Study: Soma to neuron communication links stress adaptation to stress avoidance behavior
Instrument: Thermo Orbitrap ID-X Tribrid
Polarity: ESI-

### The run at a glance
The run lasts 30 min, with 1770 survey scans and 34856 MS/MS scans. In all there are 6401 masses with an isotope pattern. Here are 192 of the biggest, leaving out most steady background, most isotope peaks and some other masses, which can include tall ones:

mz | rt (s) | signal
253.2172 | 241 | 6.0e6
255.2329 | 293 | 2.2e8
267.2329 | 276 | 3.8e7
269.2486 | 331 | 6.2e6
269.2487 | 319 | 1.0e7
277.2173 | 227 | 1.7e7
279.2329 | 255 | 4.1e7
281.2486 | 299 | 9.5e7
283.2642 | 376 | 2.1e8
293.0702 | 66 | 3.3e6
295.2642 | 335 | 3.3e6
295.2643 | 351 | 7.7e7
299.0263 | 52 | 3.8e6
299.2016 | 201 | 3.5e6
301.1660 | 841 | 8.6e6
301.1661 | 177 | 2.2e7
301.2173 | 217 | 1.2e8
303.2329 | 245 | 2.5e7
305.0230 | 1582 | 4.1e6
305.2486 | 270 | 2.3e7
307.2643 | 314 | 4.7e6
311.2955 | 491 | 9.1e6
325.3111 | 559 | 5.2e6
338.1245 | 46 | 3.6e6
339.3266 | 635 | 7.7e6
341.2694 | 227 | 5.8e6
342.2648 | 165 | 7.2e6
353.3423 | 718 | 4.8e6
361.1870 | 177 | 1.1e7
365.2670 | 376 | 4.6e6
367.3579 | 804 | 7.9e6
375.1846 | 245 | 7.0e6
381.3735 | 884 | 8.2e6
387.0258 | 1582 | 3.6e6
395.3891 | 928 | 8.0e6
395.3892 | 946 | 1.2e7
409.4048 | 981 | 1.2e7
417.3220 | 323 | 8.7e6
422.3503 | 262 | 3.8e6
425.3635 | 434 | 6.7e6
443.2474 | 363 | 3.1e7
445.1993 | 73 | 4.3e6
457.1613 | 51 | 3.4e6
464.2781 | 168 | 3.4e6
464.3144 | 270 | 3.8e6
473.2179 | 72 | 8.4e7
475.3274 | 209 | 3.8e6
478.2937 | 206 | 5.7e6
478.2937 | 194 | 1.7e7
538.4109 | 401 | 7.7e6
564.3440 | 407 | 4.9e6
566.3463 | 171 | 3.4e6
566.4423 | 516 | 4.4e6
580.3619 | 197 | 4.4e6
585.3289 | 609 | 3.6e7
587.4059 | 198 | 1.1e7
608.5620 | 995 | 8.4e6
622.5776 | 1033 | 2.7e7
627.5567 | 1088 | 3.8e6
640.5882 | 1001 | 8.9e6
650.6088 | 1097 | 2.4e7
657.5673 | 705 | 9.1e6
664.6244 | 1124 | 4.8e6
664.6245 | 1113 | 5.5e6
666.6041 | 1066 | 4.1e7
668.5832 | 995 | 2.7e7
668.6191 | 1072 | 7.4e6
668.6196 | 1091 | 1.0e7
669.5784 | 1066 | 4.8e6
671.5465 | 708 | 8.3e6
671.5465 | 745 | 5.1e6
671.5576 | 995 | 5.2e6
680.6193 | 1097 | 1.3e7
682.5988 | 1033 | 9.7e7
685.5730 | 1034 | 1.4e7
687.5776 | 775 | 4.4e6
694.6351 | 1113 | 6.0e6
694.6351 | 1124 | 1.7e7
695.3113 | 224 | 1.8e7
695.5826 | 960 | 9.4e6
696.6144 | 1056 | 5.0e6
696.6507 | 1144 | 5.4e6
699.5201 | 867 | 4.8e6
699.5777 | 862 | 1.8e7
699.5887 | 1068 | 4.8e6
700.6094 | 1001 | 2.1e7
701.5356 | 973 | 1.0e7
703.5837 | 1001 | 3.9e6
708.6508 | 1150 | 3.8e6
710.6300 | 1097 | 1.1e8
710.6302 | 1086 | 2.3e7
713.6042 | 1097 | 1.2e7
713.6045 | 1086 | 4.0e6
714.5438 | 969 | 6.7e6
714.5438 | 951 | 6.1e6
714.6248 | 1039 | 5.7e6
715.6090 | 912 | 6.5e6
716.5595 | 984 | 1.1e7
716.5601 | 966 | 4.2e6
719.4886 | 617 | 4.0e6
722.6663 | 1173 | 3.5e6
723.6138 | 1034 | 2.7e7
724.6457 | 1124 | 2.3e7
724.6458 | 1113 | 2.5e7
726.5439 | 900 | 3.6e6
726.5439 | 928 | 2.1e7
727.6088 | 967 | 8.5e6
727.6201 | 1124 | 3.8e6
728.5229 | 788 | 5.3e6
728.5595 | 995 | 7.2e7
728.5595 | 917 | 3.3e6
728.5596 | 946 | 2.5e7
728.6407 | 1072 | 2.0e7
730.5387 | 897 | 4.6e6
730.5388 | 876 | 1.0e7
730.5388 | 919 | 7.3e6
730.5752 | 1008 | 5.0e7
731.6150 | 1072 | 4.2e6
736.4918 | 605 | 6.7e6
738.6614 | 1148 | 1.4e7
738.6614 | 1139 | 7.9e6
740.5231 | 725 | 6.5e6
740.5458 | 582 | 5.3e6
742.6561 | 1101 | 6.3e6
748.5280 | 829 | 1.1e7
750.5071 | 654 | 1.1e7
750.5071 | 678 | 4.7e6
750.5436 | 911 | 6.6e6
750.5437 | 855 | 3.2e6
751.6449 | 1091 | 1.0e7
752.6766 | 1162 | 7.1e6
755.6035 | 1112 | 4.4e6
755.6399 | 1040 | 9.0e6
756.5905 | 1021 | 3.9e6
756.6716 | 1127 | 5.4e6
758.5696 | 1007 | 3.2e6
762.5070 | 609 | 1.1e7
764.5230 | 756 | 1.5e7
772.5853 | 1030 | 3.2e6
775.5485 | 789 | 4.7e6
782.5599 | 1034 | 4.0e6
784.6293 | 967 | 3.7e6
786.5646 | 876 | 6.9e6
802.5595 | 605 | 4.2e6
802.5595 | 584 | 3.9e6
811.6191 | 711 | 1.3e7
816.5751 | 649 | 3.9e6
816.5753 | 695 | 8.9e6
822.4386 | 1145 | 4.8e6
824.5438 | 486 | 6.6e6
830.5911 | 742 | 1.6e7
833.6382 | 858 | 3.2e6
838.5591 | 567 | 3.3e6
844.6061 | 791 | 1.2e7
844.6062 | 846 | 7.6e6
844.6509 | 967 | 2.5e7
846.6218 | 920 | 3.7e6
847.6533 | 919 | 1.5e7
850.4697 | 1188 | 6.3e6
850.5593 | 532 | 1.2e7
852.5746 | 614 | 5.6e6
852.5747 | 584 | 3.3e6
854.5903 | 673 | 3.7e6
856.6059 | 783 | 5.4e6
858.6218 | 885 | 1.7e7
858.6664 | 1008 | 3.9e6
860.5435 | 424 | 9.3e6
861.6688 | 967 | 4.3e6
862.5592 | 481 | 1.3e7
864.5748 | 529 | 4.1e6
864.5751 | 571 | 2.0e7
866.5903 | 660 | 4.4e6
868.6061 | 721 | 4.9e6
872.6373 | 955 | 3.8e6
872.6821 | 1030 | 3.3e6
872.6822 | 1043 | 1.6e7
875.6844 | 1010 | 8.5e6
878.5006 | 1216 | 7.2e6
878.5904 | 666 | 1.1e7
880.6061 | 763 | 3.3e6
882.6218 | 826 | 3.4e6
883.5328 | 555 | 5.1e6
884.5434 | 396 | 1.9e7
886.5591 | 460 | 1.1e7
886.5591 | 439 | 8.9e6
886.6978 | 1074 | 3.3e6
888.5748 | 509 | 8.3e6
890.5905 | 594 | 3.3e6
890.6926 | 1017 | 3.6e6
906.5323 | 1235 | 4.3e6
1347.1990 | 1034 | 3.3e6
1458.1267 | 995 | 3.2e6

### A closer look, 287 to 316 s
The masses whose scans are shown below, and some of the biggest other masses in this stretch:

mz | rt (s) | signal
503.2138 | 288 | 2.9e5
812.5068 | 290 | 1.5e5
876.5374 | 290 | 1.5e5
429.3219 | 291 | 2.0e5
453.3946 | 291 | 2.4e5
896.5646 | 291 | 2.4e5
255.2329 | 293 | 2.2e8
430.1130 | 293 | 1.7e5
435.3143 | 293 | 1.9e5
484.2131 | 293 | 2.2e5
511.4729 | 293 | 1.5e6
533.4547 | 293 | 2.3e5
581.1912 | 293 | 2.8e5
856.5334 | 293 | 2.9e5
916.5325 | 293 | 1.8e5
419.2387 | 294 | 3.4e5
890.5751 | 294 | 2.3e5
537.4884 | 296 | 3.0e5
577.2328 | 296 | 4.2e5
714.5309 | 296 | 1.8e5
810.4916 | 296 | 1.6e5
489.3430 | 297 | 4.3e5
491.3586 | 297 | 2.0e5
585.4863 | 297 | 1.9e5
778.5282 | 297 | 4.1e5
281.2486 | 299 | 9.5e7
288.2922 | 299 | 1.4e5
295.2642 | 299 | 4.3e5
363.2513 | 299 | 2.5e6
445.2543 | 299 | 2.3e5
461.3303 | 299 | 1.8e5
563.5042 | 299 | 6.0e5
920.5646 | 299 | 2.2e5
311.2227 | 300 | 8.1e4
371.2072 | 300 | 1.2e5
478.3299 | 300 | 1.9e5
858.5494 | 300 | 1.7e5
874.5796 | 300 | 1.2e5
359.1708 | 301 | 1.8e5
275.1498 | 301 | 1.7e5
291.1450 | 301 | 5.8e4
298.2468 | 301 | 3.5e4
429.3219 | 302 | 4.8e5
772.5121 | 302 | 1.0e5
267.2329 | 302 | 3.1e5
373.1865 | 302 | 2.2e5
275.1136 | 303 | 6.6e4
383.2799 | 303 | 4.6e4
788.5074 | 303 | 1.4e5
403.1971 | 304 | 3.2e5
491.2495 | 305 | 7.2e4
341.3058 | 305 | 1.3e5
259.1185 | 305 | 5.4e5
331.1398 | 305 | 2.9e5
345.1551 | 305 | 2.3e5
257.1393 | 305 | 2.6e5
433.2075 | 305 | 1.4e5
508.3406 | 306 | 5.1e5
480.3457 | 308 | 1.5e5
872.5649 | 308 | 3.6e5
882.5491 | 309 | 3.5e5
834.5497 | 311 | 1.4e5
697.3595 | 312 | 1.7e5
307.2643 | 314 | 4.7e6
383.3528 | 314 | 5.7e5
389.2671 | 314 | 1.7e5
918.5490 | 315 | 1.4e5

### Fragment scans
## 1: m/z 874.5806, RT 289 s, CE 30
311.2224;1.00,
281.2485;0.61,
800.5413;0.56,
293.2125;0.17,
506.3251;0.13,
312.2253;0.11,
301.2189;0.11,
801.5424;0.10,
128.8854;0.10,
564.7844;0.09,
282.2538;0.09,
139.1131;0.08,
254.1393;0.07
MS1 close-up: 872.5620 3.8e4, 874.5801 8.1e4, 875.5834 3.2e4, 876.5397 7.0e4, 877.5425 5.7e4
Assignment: Tentatively the lipid PC 36:3;O2 (C44H82NO10P, [M+CH3COO]-).
Fragment ions: 139.1131: C9H15O-; 254.1393: C13H20NO4-; 281.2485: C18H33O2-; 293.2125: C18H29O3-; 311.2224: C18H31O4-; 506.3251: C25H49NO7P-

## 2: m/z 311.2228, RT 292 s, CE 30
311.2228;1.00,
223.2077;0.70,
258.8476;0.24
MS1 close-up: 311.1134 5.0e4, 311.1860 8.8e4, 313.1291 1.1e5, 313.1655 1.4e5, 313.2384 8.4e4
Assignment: Ion formula C18H31O4-; adduct and structure open. This scan alone may not settle the call.
Fragment ions: 223.2077: C15H27O- (loss of C3H4O3); 311.2228: C18H31O4- precursor

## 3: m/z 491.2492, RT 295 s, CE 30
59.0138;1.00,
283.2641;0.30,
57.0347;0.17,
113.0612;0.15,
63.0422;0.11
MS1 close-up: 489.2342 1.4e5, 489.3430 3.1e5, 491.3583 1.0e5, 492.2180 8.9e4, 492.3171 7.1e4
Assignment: Best ion formula, uncertain: C23H39O11-. This scan alone may not settle the call.
Fragment ions: 57.0347: C3H5O-; 59.0138: C2H3O2-; 113.0612: C6H9O2-; 283.2641: C18H35O2-

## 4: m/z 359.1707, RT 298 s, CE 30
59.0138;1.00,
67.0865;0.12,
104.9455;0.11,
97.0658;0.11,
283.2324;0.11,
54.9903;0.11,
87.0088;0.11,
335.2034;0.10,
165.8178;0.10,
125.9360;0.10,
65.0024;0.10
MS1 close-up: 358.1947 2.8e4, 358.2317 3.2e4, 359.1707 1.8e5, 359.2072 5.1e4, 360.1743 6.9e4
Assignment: Ion formula C17H27O8-; adduct and structure open. This scan alone may not settle the call.
Fragment ions: 59.0138: C2H3O2-; 65.0024: C4HO-; 87.0088: C3H3O3-; 97.0658: C6H9O-

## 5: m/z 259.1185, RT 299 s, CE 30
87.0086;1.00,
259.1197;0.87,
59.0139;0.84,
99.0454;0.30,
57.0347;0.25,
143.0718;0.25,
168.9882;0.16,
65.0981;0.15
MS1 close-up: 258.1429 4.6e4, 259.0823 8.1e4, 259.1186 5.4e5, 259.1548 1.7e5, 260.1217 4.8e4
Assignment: Ion formula C12H19O6-; adduct and structure open.
Fragment ions: 57.0347: C3H5O-; 59.0139: C2H3O2-; 87.0086: C3H3O3-; 99.0454: C5H7O2-; 143.0718: C7H11O3-; 259.1197: C12H19O6- precursor

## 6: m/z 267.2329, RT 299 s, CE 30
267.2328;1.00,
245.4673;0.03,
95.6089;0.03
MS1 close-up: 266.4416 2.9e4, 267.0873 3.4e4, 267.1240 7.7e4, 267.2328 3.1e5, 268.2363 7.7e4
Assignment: Ion formula C17H31O2-; adduct and structure open. This scan alone may not settle the call.

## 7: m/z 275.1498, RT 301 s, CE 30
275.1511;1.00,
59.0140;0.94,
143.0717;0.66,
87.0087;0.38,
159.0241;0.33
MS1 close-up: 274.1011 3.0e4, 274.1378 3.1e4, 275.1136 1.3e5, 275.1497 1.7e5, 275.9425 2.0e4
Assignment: Ion formula C13H23O6-; adduct and structure open.
Fragment ions: 59.0140: C2H3O2-; 87.0087: C3H3O3-; 143.0717: C7H11O3-; 275.1511: C13H23O6- precursor

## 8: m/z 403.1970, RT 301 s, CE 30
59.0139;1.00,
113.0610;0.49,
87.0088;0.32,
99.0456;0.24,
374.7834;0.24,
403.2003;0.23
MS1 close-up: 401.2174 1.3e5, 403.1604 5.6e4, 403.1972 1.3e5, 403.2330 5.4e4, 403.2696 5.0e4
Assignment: Ion formula C19H31O9-; adduct and structure open.
Fragment ions: 59.0139: C2H3O2-; 87.0088: C3H3O3-; 99.0456: C5H7O2-; 113.0610: C6H9O2-; 403.2003: C19H31O9- precursor

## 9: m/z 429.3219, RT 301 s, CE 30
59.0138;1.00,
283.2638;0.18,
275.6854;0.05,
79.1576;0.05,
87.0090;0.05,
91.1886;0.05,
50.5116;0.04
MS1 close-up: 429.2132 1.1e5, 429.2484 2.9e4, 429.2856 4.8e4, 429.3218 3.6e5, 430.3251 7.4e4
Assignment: Best ion formula, uncertain: C24H45O6-.
Fragment ions: 59.0138: C2H3O2-; 87.0090: C3H3O3-; 283.2638: C18H35O2-
Chance of each structure for C24H46O6 [M-H]-: Sorbitan stearate, CCCCCCCCCCCCCCCCCC(=O)OCC(O)C1OCC(O)C1O (0.15); not listed (0.85)

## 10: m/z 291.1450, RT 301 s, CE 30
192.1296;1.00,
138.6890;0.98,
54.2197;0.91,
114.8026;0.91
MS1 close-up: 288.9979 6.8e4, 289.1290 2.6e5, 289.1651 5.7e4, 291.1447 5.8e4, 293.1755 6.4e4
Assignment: Ion formula C13H23O7-; adduct and structure open. This ion alone may not settle the call. Much of the strong signal is not assigned to this ion.

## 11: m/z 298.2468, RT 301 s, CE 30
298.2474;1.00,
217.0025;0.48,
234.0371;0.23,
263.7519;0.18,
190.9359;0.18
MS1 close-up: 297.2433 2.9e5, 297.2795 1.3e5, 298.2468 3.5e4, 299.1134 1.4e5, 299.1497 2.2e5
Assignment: Best ion formula, uncertain: C18H33O3-. The selected precursor is its M+1 isotope peak.

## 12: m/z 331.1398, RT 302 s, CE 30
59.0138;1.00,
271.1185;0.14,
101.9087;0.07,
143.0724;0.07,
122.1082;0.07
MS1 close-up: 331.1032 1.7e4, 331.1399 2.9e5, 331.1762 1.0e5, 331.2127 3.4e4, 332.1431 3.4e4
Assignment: Ion formula C15H23O8-; adduct and structure open.
Fragment ions: 59.0138: C2H3O2-; 143.0724: C7H11O3-; 271.1185: C13H19O6- (loss of C2H4O2)

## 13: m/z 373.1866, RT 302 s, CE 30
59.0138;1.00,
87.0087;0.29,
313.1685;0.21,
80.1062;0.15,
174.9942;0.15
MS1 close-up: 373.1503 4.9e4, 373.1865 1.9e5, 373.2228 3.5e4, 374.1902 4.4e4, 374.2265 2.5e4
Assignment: Ion formula C18H29O8-; adduct and structure open.
Fragment ions: 59.0138: C2H3O2-; 87.0087: C3H3O3-

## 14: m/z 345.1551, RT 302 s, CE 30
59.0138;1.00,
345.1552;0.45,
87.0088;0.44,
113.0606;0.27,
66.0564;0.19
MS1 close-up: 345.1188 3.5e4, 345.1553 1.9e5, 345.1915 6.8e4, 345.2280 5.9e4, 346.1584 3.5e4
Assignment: Ion formula C16H25O8-; adduct and structure open.
Fragment ions: 59.0138: C2H3O2-; 87.0088: C3H3O3-; 113.0606: C6H9O2-; 345.1552: C16H25O8- precursor

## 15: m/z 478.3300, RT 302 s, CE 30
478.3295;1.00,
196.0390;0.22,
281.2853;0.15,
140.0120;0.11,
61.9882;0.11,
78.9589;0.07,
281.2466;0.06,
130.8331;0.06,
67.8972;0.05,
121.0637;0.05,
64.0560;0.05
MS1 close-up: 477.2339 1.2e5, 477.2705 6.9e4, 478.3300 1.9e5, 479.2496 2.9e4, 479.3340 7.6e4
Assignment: Ion formula C24H49NO6P-; adduct and structure open. Class: Glycerophospholipids.
Fragment ions: 78.9589: O3P-; 140.0120: C2H7NO4P-; 196.0390: C5H11NO5P-; 281.2853: C19H37O-; 478.3295: C24H49NO6P- precursor

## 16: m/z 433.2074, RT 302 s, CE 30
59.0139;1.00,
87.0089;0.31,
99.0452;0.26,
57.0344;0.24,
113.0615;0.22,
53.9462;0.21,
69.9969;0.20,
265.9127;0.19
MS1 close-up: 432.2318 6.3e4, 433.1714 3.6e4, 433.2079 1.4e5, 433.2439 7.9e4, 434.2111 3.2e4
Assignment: Best ion formula, uncertain: C20H33O10-.
Fragment ions: 57.0344: C3H5O-; 59.0139: C2H3O2-; 87.0089: C3H3O3-; 99.0452: C5H7O2-; 113.0615: C6H9O2-

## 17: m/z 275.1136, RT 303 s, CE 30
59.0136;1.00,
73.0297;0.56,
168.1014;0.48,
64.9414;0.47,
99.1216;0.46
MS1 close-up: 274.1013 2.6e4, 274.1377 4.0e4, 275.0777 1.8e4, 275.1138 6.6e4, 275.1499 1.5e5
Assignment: Best ion formula, uncertain: C12H19O7-. The spectrum may be mixed.
Fragment ions: 59.0136: C2H3O2-; 73.0297: C3H5O2-

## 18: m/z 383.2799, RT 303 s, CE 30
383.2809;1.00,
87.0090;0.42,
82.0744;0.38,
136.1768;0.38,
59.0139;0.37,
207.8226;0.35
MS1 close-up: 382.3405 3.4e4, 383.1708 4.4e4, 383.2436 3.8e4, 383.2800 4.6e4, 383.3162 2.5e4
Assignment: Best ion formula, uncertain: C22H39O5-. The spectrum may be mixed.

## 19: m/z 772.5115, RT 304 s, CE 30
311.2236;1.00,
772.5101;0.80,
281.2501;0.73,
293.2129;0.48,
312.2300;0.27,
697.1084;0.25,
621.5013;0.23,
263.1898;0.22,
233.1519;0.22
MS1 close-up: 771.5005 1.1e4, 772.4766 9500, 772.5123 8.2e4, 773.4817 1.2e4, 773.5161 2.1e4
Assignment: Tentatively the lipid PE 36:3;O2 (C41H76NO10P, [M-H]-).
Fragment ions: 263.1898: C16H25NO2-•; 293.2129: C18H29O3-; 311.2236: C18H31O4-; 312.2300: C14H35NO4P-; 621.5013: C38H70O4P-; 772.5101: C41H75NO10P- precursor

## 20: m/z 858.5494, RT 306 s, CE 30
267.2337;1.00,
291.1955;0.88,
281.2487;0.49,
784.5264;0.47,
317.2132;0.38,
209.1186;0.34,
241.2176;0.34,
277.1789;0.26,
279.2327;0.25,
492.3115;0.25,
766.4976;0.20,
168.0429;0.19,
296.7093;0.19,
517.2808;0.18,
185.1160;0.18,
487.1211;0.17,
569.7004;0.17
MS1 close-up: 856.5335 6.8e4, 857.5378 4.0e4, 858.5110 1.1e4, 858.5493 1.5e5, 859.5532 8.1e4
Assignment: Best ion formula, uncertain: C45H81NO12P-. Class: Glycerophospholipids. This scan alone may not settle the call.
Fragment ions: 168.0429: C4H11NO4P-; 209.1186: C12H17O3-; 241.2176: C15H29O2-; 267.2337: C17H31O2-; 279.2327: C18H31O2-; 281.2487: C18H33O2-; 317.2132: C20H29O3-; 517.2808: C25H44NO8P-•; 784.5264: C43H77O10P-•

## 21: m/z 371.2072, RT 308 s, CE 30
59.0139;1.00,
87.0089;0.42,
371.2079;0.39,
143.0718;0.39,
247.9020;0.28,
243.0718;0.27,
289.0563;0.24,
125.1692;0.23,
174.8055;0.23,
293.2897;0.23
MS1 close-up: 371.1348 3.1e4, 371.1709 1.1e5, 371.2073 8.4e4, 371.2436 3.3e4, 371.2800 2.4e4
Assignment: Best ion formula, uncertain: C19H31O7-. The spectrum may be mixed.
Fragment ions: 59.0139: C2H3O2-; 87.0089: C3H3O3-; 143.0718: C7H11O3-; 371.2079: C19H31O7- precursor

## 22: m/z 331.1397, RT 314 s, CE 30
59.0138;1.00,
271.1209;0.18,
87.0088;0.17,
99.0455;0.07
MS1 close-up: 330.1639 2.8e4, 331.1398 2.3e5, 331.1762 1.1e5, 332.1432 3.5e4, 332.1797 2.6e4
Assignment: Ion formula C15H23O8-; adduct and structure open.
Fragment ions: 59.0138: C2H3O2-; 87.0088: C3H3O3-; 99.0455: C5H7O2-

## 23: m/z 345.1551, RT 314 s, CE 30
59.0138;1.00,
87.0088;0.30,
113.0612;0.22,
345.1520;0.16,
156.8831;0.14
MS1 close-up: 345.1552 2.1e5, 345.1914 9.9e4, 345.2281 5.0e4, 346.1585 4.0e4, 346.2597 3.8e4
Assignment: Ion formula C16H25O8-; adduct and structure open.
Fragment ions: 59.0138: C2H3O2-; 87.0088: C3H3O3-; 113.0612: C6H9O2-; 345.1520: C16H25O8- precursor

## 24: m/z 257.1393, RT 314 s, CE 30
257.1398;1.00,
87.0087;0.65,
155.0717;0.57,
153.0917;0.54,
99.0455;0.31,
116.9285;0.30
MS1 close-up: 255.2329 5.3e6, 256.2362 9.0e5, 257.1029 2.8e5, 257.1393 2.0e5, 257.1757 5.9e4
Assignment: Ion formula C13H21O5-; adduct and structure open.
Fragment ions: 87.0087: C3H3O3-; 99.0455: C5H7O2-; 153.0917: C9H13O2-; 155.0717: C8H11O3-; 257.1398: C13H21O5- precursor

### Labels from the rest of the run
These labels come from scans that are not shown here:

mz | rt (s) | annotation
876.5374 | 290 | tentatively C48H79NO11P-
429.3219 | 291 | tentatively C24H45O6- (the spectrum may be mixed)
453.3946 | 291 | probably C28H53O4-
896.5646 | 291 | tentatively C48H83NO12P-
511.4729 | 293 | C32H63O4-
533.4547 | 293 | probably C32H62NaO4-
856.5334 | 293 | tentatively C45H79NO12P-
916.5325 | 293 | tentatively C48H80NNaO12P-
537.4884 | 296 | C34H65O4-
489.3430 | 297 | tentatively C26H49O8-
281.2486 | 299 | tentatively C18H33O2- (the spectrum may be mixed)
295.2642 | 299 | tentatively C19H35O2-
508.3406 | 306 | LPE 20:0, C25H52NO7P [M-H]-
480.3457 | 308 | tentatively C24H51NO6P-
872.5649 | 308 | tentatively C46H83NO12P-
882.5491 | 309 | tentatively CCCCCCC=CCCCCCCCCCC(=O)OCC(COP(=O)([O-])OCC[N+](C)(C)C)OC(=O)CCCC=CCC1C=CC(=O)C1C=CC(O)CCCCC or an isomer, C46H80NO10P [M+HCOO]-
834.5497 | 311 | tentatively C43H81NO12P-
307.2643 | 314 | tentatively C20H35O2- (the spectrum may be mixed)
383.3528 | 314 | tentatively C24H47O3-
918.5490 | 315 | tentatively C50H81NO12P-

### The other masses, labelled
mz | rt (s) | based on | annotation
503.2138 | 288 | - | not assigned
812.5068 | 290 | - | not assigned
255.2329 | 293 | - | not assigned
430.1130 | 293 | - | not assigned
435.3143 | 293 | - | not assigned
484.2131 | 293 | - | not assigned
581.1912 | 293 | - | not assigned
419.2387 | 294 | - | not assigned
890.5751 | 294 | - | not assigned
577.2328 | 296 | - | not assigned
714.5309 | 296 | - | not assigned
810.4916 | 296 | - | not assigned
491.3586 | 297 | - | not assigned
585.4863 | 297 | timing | probably [2M+Na-2H]- of the molecule that gives 281.2486 (tentatively C18H34O2)
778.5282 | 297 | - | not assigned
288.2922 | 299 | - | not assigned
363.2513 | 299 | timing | probably [M-H+CH3COONa]- of the molecule that gives 281.2486 (tentatively C18H34O2)
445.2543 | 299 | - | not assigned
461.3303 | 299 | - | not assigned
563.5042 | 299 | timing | probably [2M-H]- of the molecule that gives 281.2486 (tentatively C18H34O2)
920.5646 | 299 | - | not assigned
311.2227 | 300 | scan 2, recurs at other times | probably C18H31O4- (perhaps background, or a peak's tail)
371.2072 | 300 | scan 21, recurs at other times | tentatively C19H31O7- (the spectrum may be mixed) (perhaps background, or a peak's tail)
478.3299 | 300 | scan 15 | C24H49NO6P-
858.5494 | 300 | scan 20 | tentatively C45H81NO12P-
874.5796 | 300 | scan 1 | tentatively PC 36:3;O2, C44H82NO10P [M+CH3COO]-
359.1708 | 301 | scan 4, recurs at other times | probably C17H27O8- (perhaps background, or a peak's tail)
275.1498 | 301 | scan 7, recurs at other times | C13H23O6- (perhaps background, or a peak's tail)
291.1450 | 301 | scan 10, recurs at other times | probably C13H23O7- (the spectrum may be mixed) (perhaps background, or a peak's tail)
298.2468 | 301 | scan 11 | perhaps an isotope peak of C18H33O3-
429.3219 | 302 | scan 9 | tentatively C24H45O6-
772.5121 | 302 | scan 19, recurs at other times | tentatively PE 36:3;O2, C41H76NO10P [M-H]- (perhaps background, or a peak's tail)
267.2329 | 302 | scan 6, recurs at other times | probably C17H31O2- (perhaps background, or a peak's tail)
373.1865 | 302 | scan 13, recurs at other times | C18H29O8- (perhaps background, or a peak's tail)
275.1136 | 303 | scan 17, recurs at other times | tentatively C12H19O7- (the spectrum may be mixed) (perhaps background, or a peak's tail)
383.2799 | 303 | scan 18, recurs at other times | tentatively C22H39O5- (the spectrum may be mixed) (perhaps background, or a peak's tail)
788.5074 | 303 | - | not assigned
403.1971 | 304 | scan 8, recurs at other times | C19H31O9- (perhaps background, or a peak's tail)
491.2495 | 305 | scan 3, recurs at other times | tentatively C23H39O11- (perhaps background, or a peak's tail)
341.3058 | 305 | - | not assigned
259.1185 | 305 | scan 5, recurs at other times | C12H19O6- (perhaps background, or a peak's tail)
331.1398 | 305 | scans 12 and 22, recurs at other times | C15H23O8- (perhaps background, or a peak's tail)
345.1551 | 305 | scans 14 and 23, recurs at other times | C16H25O8- (perhaps background, or a peak's tail)
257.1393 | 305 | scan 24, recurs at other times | C13H21O5- (perhaps background, or a peak's tail)
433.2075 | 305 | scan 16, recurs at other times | tentatively C20H33O10- (perhaps background, or a peak's tail)
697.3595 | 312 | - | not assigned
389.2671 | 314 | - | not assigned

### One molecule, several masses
- At 299 s, 4 masses probably come from one molecule, C18H34O2: 281.2486 [M-H]-, 363.2513 [M-H+CH3COONa]-, 563.5042 [2M-H]- and 585.4863 [2M+Na-2H]-.